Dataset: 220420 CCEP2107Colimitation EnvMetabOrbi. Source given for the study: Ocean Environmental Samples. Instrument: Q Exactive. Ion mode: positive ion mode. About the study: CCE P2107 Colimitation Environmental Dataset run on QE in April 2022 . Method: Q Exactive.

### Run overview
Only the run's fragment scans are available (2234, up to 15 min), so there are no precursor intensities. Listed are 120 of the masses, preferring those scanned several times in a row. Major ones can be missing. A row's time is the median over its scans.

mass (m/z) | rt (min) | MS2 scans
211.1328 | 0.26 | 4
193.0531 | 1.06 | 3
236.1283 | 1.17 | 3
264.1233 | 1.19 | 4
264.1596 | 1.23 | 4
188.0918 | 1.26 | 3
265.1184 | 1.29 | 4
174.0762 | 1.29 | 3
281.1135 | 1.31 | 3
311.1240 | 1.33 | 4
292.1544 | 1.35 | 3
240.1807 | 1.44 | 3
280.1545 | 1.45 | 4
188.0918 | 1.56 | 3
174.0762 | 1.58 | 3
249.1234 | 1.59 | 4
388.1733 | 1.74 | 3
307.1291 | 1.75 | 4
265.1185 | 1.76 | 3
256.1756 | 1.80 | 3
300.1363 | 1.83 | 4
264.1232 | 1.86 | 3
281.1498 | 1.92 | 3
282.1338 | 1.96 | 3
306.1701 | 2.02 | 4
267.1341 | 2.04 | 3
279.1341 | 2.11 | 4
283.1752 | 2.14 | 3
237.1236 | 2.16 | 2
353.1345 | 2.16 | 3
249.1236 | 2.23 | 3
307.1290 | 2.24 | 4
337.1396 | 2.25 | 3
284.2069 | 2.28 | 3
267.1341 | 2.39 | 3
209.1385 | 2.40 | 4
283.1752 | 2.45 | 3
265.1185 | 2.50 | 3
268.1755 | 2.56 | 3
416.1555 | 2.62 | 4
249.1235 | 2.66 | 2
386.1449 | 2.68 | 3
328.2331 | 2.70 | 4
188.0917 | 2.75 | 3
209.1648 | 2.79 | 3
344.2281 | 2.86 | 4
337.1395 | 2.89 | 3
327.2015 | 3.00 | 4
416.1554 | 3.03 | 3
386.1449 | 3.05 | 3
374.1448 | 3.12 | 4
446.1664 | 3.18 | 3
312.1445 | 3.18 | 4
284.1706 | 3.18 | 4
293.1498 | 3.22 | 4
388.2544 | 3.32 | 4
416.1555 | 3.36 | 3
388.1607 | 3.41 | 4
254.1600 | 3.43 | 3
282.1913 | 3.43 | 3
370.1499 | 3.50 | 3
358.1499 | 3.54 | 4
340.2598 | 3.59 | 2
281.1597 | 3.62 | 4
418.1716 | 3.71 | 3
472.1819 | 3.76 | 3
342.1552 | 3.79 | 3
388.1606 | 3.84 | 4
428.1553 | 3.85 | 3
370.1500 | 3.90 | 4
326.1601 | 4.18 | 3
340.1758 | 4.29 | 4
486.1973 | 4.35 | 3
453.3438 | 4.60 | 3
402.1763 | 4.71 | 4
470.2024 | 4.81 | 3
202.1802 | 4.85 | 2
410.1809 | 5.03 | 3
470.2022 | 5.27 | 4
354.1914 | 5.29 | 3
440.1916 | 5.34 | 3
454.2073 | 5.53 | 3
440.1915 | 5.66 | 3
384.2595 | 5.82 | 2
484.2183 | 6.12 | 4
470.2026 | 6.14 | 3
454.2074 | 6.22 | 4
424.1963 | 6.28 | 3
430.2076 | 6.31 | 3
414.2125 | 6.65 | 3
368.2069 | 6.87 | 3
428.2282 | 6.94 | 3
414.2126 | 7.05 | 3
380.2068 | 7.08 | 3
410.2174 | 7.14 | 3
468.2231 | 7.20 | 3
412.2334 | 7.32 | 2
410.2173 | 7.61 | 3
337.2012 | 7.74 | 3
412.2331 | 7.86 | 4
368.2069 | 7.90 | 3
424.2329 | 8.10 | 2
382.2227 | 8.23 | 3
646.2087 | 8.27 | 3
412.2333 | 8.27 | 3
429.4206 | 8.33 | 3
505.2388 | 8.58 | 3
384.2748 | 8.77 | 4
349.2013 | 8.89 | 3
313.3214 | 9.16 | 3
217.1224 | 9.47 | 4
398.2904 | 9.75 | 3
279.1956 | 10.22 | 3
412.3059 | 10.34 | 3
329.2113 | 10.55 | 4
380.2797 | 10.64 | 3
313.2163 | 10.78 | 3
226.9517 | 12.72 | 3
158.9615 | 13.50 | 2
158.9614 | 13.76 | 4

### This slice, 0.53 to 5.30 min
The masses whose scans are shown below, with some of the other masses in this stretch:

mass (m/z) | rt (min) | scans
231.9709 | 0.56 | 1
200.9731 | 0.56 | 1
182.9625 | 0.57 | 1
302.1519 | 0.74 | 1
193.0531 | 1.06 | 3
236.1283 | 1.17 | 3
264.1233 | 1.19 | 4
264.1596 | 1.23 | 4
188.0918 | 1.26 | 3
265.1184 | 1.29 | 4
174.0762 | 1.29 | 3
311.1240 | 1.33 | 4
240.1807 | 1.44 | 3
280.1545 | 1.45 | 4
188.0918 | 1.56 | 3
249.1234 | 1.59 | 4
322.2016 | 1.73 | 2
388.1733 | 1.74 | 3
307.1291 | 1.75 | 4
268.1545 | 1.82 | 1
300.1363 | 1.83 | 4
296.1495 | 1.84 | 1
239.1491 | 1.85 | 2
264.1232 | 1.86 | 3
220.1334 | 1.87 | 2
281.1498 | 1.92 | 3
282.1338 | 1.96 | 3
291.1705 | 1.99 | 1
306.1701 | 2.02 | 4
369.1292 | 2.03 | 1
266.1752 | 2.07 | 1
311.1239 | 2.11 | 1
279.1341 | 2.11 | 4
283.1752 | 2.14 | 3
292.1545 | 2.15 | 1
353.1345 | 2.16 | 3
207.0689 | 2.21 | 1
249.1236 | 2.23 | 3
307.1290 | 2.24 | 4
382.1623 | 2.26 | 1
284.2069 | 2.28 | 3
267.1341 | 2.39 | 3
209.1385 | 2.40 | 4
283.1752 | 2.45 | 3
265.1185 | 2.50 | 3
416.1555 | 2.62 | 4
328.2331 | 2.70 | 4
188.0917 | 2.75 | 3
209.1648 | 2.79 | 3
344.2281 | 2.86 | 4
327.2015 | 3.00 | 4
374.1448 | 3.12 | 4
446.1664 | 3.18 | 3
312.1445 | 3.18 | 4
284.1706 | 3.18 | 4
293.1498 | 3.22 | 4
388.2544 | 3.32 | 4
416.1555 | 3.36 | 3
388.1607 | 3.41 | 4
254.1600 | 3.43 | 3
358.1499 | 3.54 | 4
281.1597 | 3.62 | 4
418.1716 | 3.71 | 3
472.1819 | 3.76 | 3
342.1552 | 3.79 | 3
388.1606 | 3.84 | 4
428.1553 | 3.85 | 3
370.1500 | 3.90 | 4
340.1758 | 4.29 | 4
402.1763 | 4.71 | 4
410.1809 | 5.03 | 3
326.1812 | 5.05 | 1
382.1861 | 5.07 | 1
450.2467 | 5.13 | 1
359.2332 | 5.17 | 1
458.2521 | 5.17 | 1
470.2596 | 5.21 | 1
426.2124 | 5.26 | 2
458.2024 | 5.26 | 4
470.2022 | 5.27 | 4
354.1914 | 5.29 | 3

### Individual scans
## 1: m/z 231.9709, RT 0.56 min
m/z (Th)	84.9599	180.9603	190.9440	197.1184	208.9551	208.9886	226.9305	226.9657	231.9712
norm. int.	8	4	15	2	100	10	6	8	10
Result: Reads as inorganic or metal-containing ion.

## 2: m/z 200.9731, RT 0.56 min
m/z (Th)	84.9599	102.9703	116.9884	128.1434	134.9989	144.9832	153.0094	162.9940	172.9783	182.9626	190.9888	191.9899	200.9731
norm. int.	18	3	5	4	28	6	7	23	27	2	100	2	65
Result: Reads as calcium adduct ion (CaC8H3NO3+).

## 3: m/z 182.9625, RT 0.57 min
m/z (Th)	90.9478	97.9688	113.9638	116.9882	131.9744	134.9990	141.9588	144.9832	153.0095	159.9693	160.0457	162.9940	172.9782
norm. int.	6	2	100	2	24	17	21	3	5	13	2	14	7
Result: Reads as inorganic or metal-containing ion. This scan alone may not settle the call.

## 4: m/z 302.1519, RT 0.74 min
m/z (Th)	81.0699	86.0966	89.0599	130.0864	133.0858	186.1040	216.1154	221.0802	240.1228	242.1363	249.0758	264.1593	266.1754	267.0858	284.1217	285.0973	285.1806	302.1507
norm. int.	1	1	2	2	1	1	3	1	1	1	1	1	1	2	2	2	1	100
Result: Mass differences fit HCl to 266.1754. By mass alone: 133.0858 C6H13O3+, 130.0864 C6H12NO2+, 89.0599 C4H9O2+, 86.0966 C5H12N+, 81.0699 C6H9+. Often a marker: 133.0858 (polyethylene glycol unit), 89.0599 (polyethylene glycol unit), 86.0966 (leucine or isoleucine immonium); isomers are possible.

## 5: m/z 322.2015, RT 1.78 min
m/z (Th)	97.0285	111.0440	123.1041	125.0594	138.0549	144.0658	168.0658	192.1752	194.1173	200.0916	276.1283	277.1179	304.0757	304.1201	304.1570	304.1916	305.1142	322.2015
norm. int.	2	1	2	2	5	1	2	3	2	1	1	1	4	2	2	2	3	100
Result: Ion formula C18H28NO4+; adduct and structure open. This scan alone may not settle the call.
Peak formulas, by exact mass: 97.0285: C5H5O2+; 111.0440: C6H7O2+; 125.0594: C7H9O2+; 138.0549: C7H8NO2+; 144.0658: C6H10NO3+; 168.0658: C8H10NO3+; 192.1752: C13H22N+; 194.1173: C11H16NO2+; 200.0916: C9H14NO4+; 304.1916: C18H26NO3+ (H2O lost); 322.2015: precursor

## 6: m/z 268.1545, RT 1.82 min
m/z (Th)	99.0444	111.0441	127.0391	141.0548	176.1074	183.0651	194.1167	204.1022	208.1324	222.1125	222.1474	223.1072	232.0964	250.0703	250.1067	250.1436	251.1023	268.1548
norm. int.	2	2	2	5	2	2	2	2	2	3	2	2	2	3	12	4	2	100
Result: Ion C14H22NO4+, likely [M+H]+ of C14H21NO4; structure open.
Peak formulas, by exact mass: 99.0444: C5H7O2+; 111.0441: C6H7O2+; 127.0391: C6H7O3+; 141.0548: C7H9O3+; 176.1074: C11H14NO+ (C3H8O3 lost); 183.0651: C9H11O4+ (C5H11N lost); 194.1167: C11H16NO2+ (C3H6O2 lost); 204.1022: C12H14NO2+; 208.1324: C12H18NO2+ (C2H4O2 lost); 222.1125: C12H16NO3+ (C2H6O lost); 250.1436: C14H20NO3+ (H2O lost); 268.1548: precursor

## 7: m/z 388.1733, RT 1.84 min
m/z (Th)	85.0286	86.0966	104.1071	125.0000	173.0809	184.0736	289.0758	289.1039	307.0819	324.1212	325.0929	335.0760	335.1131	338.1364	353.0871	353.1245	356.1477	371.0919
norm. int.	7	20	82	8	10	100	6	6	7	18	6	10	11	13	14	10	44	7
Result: Ion C14H31NO9P+, likely [M+H]+ of C14H30NO9P; structure open.
Peak formulas, by exact mass: 85.0286: C4H5O2+; 86.0966: C5H12N+; 104.1071: C5H14NO+; 125.0000: C2H6O4P+; 173.0809: C8H13O4+; 184.0736: C5H15NO4P+; 324.1212: C12H23NO7P+; 338.1364: C13H25NO7P+; 356.1477: C13H27NO8P+ (CH4O lost)

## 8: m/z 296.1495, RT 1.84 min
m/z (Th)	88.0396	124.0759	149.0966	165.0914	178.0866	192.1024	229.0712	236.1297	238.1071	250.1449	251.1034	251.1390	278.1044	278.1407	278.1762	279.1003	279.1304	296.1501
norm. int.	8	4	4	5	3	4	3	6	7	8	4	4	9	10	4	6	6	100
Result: Ion C15H22NO5+, likely [M+H]+ of C15H21NO5; structure open.
Peak formulas, by exact mass: 88.0396: C3H6NO2+; 124.0759: C7H10NO+; 149.0966: C10H13O+; 165.0914: C10H13O2+; 178.0866: C10H12NO2+; 192.1024: C11H14NO2+; 238.1071: C12H16NO4+ (C3H6O lost); 250.1449: C14H20NO3+ (CH2O2 lost); 296.1501: precursor

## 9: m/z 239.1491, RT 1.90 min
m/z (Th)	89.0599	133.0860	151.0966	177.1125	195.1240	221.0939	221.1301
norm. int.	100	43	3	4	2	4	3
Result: Likely pentaethylene glycol, OCCOCCOCCOCCOCCO (C10H22O6, [M+H]+). Likely class: Organooxygen compounds.
Chance of each structure for C10H22O6 [M+H]+: 0.84 pentaethylene glycol, OCCOCCOCCOCCOCCO; 0.16 not listed
Peak formulas, by exact mass: 89.0599: C4H9O2+; 133.0860: C6H13O3+

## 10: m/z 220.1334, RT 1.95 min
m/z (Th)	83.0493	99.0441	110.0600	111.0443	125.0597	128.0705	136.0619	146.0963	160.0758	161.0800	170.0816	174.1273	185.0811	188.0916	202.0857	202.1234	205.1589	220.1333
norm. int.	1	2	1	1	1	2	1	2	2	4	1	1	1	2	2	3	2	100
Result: Best ion formula, uncertain: C13H18NO2+.
Peak formulas, by exact mass: 83.0493: C5H7O+; 99.0441: C5H7O2+; 110.0600: C6H8NO+; 111.0443: C6H7O2+; 125.0597: C7H9O2+ (C6H9N lost); 128.0705: C6H10NO2+ (C7H8 lost); 146.0963: C10H12N+ (C3H6O2 lost); 160.0758: C10H10NO+ (C3H8O lost); 174.1273: C12H16N+ (CH2O2 lost); 202.1234: C13H16NO+ (H2O lost); 220.1333: precursor

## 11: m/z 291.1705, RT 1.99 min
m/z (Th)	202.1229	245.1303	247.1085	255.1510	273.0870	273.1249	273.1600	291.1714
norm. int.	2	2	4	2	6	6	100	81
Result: [M+H]+ of C16H22N2O3; a weak lead is Procaterol, CCC(NC(C)C)C(O)c1ccc(O)c2nc(O)ccc12 or something close to it.
Chance of each structure for C16H22N2O3 [M+H]+: 0.39 Procaterol, CCC(NC(C)C)C(O)c1ccc(O)c2nc(O)ccc12; 0.03 CC1CC23NC4CCN2C(=O)CCC32C(CC(=O)C42)C1O (in silico); 0.58 not listed
Peak formulas, by exact mass: 273.1600: C16H21N2O2+ (H2O lost); 291.1714: precursor

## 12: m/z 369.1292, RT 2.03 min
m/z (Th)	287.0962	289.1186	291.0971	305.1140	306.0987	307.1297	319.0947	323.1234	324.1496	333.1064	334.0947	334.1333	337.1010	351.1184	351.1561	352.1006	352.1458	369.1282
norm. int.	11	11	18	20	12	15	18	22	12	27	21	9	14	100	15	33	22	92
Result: Ion formula C16H21N2O8+; adduct and structure open. This scan alone may not settle the call.
Peak formulas, by exact mass: 289.1186: C15H17N2O4+ (CH4O4 lost); 291.0971: C14H15N2O5+ (C2H6O3 lost); 305.1140: C15H17N2O5+ (CH2O2 + H2O lost); 307.1297: C15H19N2O5+ (CH2O3 lost); 323.1234: C15H19N2O6+ (CH2O2 lost); 351.1184: C16H19N2O7+ (H2O lost); 369.1282: precursor

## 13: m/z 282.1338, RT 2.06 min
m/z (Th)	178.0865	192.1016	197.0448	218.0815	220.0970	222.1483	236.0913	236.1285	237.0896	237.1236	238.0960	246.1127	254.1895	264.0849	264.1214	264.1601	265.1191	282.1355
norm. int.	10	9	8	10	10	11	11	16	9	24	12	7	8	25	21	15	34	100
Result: Ion C14H20NO5+, likely [M+H]+ of C14H19NO5; structure open.
Peak formulas, by exact mass: 178.0865: C10H12NO2+; 192.1016: C11H14NO2+ (C3H6O3 lost); 197.0448: C9H9O5+ (C5H11N lost); 218.0815: C12H12NO3+; 220.0970: C12H14NO3+ (C2H6O2 lost); 236.0913: C12H14NO4+ (C2H6O lost); 236.1285: C13H18NO3+ (CH2O2 lost); 246.1127: C14H16NO3+ (2 H2O lost); 282.1355: precursor

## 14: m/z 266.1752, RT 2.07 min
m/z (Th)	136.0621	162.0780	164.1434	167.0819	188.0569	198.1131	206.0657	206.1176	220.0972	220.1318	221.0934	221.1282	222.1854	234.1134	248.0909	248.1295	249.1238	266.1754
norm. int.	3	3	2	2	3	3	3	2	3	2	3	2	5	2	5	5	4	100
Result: Ion formula C15H24NO3+; adduct and structure open. This scan alone may not settle the call.

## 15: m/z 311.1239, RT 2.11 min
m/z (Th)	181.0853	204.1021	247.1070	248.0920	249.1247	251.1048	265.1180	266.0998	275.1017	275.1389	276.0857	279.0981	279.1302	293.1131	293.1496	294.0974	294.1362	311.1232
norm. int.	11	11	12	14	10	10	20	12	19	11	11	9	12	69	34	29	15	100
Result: Ion C14H19N2O6+, likely [M+H]+ of C14H18N2O6; structure open.
Peak formulas, by exact mass: 181.0853: C10H13O3+; 204.1021: C12H14NO2+; 247.1070: C13H15N2O3+ (CH2O2 + H2O lost); 248.0920: C13H14NO4+ (CH5NO2 lost); 265.1180: C13H17N2O4+ (CH2O2 lost); 279.0981: C13H15N2O5+ (CH4O lost); 293.1131: C14H17N2O5+ (H2O lost); 294.0974: C14H16NO6+ (NH3 lost); 311.1232: precursor

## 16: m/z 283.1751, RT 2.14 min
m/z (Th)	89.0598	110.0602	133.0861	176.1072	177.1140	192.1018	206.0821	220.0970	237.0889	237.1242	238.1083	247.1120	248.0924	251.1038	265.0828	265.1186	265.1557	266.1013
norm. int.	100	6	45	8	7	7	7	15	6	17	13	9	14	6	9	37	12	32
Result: By mass alone: 133.0861 C6H13O3+, 110.0602 C6H8NO+, 89.0598 C4H9O2+. Often a marker: 133.0861 (polyethylene glycol unit), 89.0598 (polyethylene glycol unit); isomers are possible.

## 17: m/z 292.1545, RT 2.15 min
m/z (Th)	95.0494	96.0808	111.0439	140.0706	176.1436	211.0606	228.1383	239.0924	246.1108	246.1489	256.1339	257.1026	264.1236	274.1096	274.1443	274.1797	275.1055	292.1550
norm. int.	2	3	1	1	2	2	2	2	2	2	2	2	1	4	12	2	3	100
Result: Ion C16H22NO4+, likely [M+H]+ of C16H21NO4; structure open.
Chance of each structure for C16H21NO4 [M+H]+: 0.10 O=C1CC2CC3C(=O)C4(O)N5CCCC13C4(C2)C(O)CC5; 0.90 not listed
Peak formulas, by exact mass: 95.0494: C6H7O+; 96.0808: C6H10N+; 111.0439: C6H7O2+; 140.0706: C7H10NO2+; 176.1436: C12H18N+; 228.1383: C15H18NO+ (CH2O2 + H2O lost); 246.1489: C15H20NO2+ (CH2O2 lost); 256.1339: C16H18NO2+ (2 H2O lost); 264.1236: C14H18NO4+ (C2H4 lost); 274.1443: C16H20NO3+ (H2O lost); 292.1550: precursor

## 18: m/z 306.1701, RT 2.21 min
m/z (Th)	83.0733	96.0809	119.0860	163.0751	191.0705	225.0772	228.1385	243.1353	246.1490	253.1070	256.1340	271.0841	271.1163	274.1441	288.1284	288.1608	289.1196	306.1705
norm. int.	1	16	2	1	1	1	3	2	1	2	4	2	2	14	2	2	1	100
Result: [M+H]+ of C17H23NO4; a weak lead is COC1CC=C2CCN3CCCC4(O)COC(=O)C=C4C23C1 or something close to it.
Chance of each structure for C17H23NO4 [M+H]+: 0.19 COC1CC=C2CCN3CCCC4(O)COC(=O)C=C4C23C1; 0.81 not listed
Peak formulas, by exact mass: 96.0809: C6H10N+; 119.0860: C9H11+; 163.0751: C10H11O2+; 191.0705: C11H11O3+; 228.1385: C15H18NO+ (C2H6O3 lost); 246.1490: C15H20NO2+ (C2H4O2 lost); 256.1340: C16H18NO2+; 274.1441: C16H20NO3+ (CH4O lost); 306.1705: precursor

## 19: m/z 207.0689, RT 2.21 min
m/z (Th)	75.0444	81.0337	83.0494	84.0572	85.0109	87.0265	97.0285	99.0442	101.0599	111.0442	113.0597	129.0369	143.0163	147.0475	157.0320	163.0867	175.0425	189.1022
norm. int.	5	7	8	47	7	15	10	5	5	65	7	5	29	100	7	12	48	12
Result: Ion C8H15O4S+, likely [M+H]+ of C8H14O4S; structure open.
Peak formulas, by exact mass: 75.0444: C3H7O2+; 81.0337: C5H5O+; 83.0494: C5H7O+; 85.0109: C4H5S+; 87.0265: C4H7S+; 97.0285: C5H5O2+; 99.0442: C5H7O2+; 101.0599: C5H9O2+; 111.0442: C6H7O2+; 113.0597: C6H9O2+ (C2H6O2S lost); 129.0369: C6H9OS+ (C2H6O3 lost); 143.0163: C6H7O2S+; 147.0475: C6H11O2S+ (C2H4O2 lost); 157.0320: C7H9O2S+; 175.0425: C7H11O3S+ (CH4O lost)

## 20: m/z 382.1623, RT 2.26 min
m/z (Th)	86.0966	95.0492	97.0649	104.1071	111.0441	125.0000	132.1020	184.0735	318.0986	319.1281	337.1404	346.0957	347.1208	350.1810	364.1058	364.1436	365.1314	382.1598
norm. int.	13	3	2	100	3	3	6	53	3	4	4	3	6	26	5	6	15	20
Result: Candidate ion formulas, none certain: C15H29NO8P+ 0.43. By mass alone: 132.1020 C6H14NO2+, 104.1071 C5H14NO+, 86.0966 C5H12N+. Often a marker: 104.1071 (choline); isomers are possible.

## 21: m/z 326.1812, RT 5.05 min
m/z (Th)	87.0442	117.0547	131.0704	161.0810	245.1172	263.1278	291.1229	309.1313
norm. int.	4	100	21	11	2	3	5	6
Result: [M+NH4]+ of C13H24O8; a weak lead is COC(=O)CCOCCOCCOCCOCC(=O)OC or something close to it. Likely class: Carboxylic acids and derivatives.
Chance of each structure for C13H24O8 [M+NH4]+: 0.18 COC(=O)CCOCCOCCOCCOCC(=O)OC; 0.15 COC(=O)COCCOCCOCCOCCOCC=O; 0.04 COC(=O)CCOCCOCCOCCOCCC(=O)O; 0.63 not listed
Peak formulas, by exact mass: 87.0442: C4H7O2+; 117.0547: C5H9O3+; 131.0704: C6H11O3+; 161.0810: C7H13O4+

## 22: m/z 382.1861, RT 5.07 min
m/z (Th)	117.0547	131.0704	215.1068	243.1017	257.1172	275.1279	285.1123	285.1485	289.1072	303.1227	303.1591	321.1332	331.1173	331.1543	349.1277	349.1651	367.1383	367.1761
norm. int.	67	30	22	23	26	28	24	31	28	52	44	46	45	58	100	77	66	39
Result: Best ion formula, uncertain: C19H28NO7+.
Peak formulas, by exact mass: 117.0547: C5H9O3+; 131.0704: C6H11O3+; 215.1068: C14H15O2+; 257.1172: C16H17O3+; 275.1279: C16H19O4+; 285.1123: C17H17O4+; 285.1485: C18H21O3+; 289.1072: C16H17O5+; 303.1227: C17H19O5+; 303.1591: C18H23O4+ (CH5NO3 lost); 321.1332: C17H21O6+ (C2H7NO lost)

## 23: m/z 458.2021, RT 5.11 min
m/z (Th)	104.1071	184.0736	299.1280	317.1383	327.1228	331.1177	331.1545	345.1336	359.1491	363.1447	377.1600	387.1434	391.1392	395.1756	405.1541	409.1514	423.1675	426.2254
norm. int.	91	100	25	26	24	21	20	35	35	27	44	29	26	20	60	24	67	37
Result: By mass alone: 104.1071 C5H14NO+. Often a marker: 104.1071 (choline); isomers are possible.

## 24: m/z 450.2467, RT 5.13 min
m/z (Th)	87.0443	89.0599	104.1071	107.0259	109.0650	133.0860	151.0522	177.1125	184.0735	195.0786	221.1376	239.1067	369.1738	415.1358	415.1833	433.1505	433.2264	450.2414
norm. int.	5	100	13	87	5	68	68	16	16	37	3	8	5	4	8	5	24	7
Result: Likely OCCOCCOCCOCCOCCOCCOCCOCCOCCCl (C18H37ClO9, [M+NH4]+). Likely class: Organooxygen compounds.
Chance of each structure for C18H37ClO9 [M+NH4]+: 0.76 OCCOCCOCCOCCOCCOCCOCCOCCOCCCl; 0.24 not listed
Peak formulas, by exact mass: 87.0443: C4H7O2+; 89.0599: C4H9O2+; 107.0259: C4H8ClO+; 109.0650: C7H9O+; 133.0860: C6H13O3+; 151.0522: C6H12ClO2+; 177.1125: C8H17O4+; 195.0786: C8H16ClO3+

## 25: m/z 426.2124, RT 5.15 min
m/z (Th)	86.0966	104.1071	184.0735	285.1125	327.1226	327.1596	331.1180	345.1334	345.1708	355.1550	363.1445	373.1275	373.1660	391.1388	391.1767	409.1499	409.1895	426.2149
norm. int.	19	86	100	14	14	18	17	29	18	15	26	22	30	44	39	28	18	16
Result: By mass alone: 104.1071 C5H14NO+, 86.0966 C5H12N+. Often a marker: 104.1071 (choline); isomers are possible.

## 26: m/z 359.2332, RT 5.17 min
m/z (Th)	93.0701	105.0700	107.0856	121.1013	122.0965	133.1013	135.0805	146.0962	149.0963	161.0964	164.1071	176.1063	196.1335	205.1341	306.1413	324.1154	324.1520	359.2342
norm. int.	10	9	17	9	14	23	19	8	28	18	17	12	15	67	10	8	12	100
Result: Ion C21H31N2O3+, likely [M+H]+ of C21H30N2O3; structure open.
Peak formulas, by exact mass: 93.0701: C7H9+; 105.0700: C8H9+; 107.0856: C8H11+; 121.1013: C9H13+; 122.0965: C8H12N+; 133.1013: C10H13+; 135.0805: C9H11O+; 146.0962: C10H12N+; 149.0963: C10H13O+; 161.0964: C11H13O+; 164.1071: C10H14NO+; 176.1063: C11H14NO+; 196.1335: C11H18NO2+; 205.1341: C12H17N2O+; 359.2342: precursor

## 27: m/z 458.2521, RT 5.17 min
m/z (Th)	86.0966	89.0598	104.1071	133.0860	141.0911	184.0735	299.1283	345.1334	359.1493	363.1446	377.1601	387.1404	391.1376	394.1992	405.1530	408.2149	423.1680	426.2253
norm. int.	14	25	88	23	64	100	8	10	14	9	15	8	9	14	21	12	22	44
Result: Mass differences fit CH4O to 426.2253. By mass alone: 141.0911 C8H13O2+, 133.0860 C6H13O3+, 104.1071 C5H14NO+, 89.0598 C4H9O2+, 86.0966 C5H12N+. Often a marker: 133.0860 (polyethylene glycol unit), 104.1071 (choline), 89.0598 (polyethylene glycol unit); isomers are possible.

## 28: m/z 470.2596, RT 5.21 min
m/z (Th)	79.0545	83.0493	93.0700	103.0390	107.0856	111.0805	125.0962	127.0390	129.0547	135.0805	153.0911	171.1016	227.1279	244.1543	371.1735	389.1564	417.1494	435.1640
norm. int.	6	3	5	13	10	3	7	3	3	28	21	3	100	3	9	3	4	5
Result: Best ion formula, uncertain: C20H40NO11+.
Peak formulas, by exact mass: 79.0545: C6H7+; 93.0700: C7H9+; 103.0390: C4H7O3+; 107.0856: C8H11+; 125.0962: C8H13O+; 135.0805: C9H11O+; 153.0911: C9H13O2+; 227.1279: C12H19O4+

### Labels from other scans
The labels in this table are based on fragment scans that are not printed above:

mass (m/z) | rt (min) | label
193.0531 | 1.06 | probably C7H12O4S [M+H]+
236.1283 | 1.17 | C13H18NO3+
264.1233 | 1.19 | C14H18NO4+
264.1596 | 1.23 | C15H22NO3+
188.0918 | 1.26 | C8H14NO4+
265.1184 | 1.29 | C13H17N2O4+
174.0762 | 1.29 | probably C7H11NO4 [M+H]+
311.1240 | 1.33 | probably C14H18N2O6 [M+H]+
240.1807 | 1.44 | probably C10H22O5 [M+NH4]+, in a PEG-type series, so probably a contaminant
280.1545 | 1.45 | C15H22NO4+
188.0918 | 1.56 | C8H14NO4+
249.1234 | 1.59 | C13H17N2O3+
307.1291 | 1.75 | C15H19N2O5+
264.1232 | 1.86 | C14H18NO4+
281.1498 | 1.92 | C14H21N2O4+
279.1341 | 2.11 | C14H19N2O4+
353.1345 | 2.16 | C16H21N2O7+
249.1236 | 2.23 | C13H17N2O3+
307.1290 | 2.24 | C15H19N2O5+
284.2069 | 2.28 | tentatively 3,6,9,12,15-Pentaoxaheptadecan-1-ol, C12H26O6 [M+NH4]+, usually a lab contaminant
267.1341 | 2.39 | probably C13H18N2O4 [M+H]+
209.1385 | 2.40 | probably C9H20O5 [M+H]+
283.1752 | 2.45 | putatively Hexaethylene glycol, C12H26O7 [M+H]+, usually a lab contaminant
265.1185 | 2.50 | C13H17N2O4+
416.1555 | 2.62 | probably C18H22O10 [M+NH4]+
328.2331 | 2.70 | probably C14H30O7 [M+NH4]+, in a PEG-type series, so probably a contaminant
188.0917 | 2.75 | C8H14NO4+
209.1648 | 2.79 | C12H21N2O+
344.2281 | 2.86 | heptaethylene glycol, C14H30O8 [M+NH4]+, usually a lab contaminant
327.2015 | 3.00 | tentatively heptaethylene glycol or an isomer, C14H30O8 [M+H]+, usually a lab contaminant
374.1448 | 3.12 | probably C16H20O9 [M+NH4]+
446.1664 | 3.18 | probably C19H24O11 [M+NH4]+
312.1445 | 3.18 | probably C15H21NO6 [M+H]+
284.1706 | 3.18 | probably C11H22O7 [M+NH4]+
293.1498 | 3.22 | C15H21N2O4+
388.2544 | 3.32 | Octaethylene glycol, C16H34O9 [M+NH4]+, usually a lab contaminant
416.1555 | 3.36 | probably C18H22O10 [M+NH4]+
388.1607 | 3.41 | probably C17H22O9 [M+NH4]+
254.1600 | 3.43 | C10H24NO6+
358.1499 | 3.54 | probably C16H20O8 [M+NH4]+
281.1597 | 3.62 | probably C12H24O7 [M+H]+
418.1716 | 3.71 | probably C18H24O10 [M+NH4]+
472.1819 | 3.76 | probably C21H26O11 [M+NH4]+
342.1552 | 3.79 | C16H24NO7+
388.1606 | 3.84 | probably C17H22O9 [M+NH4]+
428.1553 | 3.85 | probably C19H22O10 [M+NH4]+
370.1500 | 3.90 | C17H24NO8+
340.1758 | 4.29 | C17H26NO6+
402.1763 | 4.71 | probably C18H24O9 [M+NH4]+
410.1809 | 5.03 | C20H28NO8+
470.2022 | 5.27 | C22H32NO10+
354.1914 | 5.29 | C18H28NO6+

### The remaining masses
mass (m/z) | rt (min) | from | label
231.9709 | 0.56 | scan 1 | probably an inorganic or metal-containing ion
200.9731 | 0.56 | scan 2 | probably a calcium adduct ion
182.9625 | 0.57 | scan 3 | probably an inorganic or metal-containing ion
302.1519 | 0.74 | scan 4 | unknown
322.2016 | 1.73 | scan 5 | probably C18H28NO4+
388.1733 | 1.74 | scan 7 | probably C14H30NO9P [M+H]+
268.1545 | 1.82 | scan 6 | probably C14H21NO4 [M+H]+
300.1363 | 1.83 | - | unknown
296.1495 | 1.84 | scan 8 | probably C15H21NO5 [M+H]+
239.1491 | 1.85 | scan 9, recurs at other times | likely pentaethylene glycol, C10H22O6 [M+H]+, usually a lab contaminant (perhaps background, or a peak's tail)
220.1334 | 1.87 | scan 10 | tentatively C13H18NO2+
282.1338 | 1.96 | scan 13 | probably C14H19NO5 [M+H]+
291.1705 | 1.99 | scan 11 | tentatively Procaterol or an isomer, C16H22N2O3 [M+H]+
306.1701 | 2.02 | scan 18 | tentatively COC1CC=C2CCN3CCCC4(O)COC(=O)C=C4C23C1 or an isomer, C17H23NO4 [M+H]+
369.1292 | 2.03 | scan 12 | probably C16H21N2O8+
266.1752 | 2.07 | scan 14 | probably C15H24NO3+
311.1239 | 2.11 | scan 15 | probably C14H18N2O6 [M+H]+
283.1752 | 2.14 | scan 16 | unknown
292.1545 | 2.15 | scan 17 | probably C16H21NO4 [M+H]+
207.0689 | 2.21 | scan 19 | probably C8H14O4S [M+H]+
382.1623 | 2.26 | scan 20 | unknown
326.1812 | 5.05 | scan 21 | tentatively COC(=O)CCOCCOCCOCCOCC(=O)OC or an isomer, C13H24O8 [M+NH4]+, usually a lab contaminant
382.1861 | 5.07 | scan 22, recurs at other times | tentatively C19H28NO7+ (perhaps background, or a peak's tail)
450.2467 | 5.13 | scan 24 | likely OCCOCCOCCOCCOCCOCCOCCOCCOCCCl, C18H37ClO9 [M+NH4]+, usually a lab contaminant
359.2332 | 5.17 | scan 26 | probably C21H30N2O3 [M+H]+
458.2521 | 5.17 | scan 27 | unknown
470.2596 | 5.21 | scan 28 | tentatively C20H40NO11+
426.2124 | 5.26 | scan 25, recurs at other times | unknown (perhaps background, or a peak's tail)
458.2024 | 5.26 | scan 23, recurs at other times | unknown (perhaps background, or a peak's tail)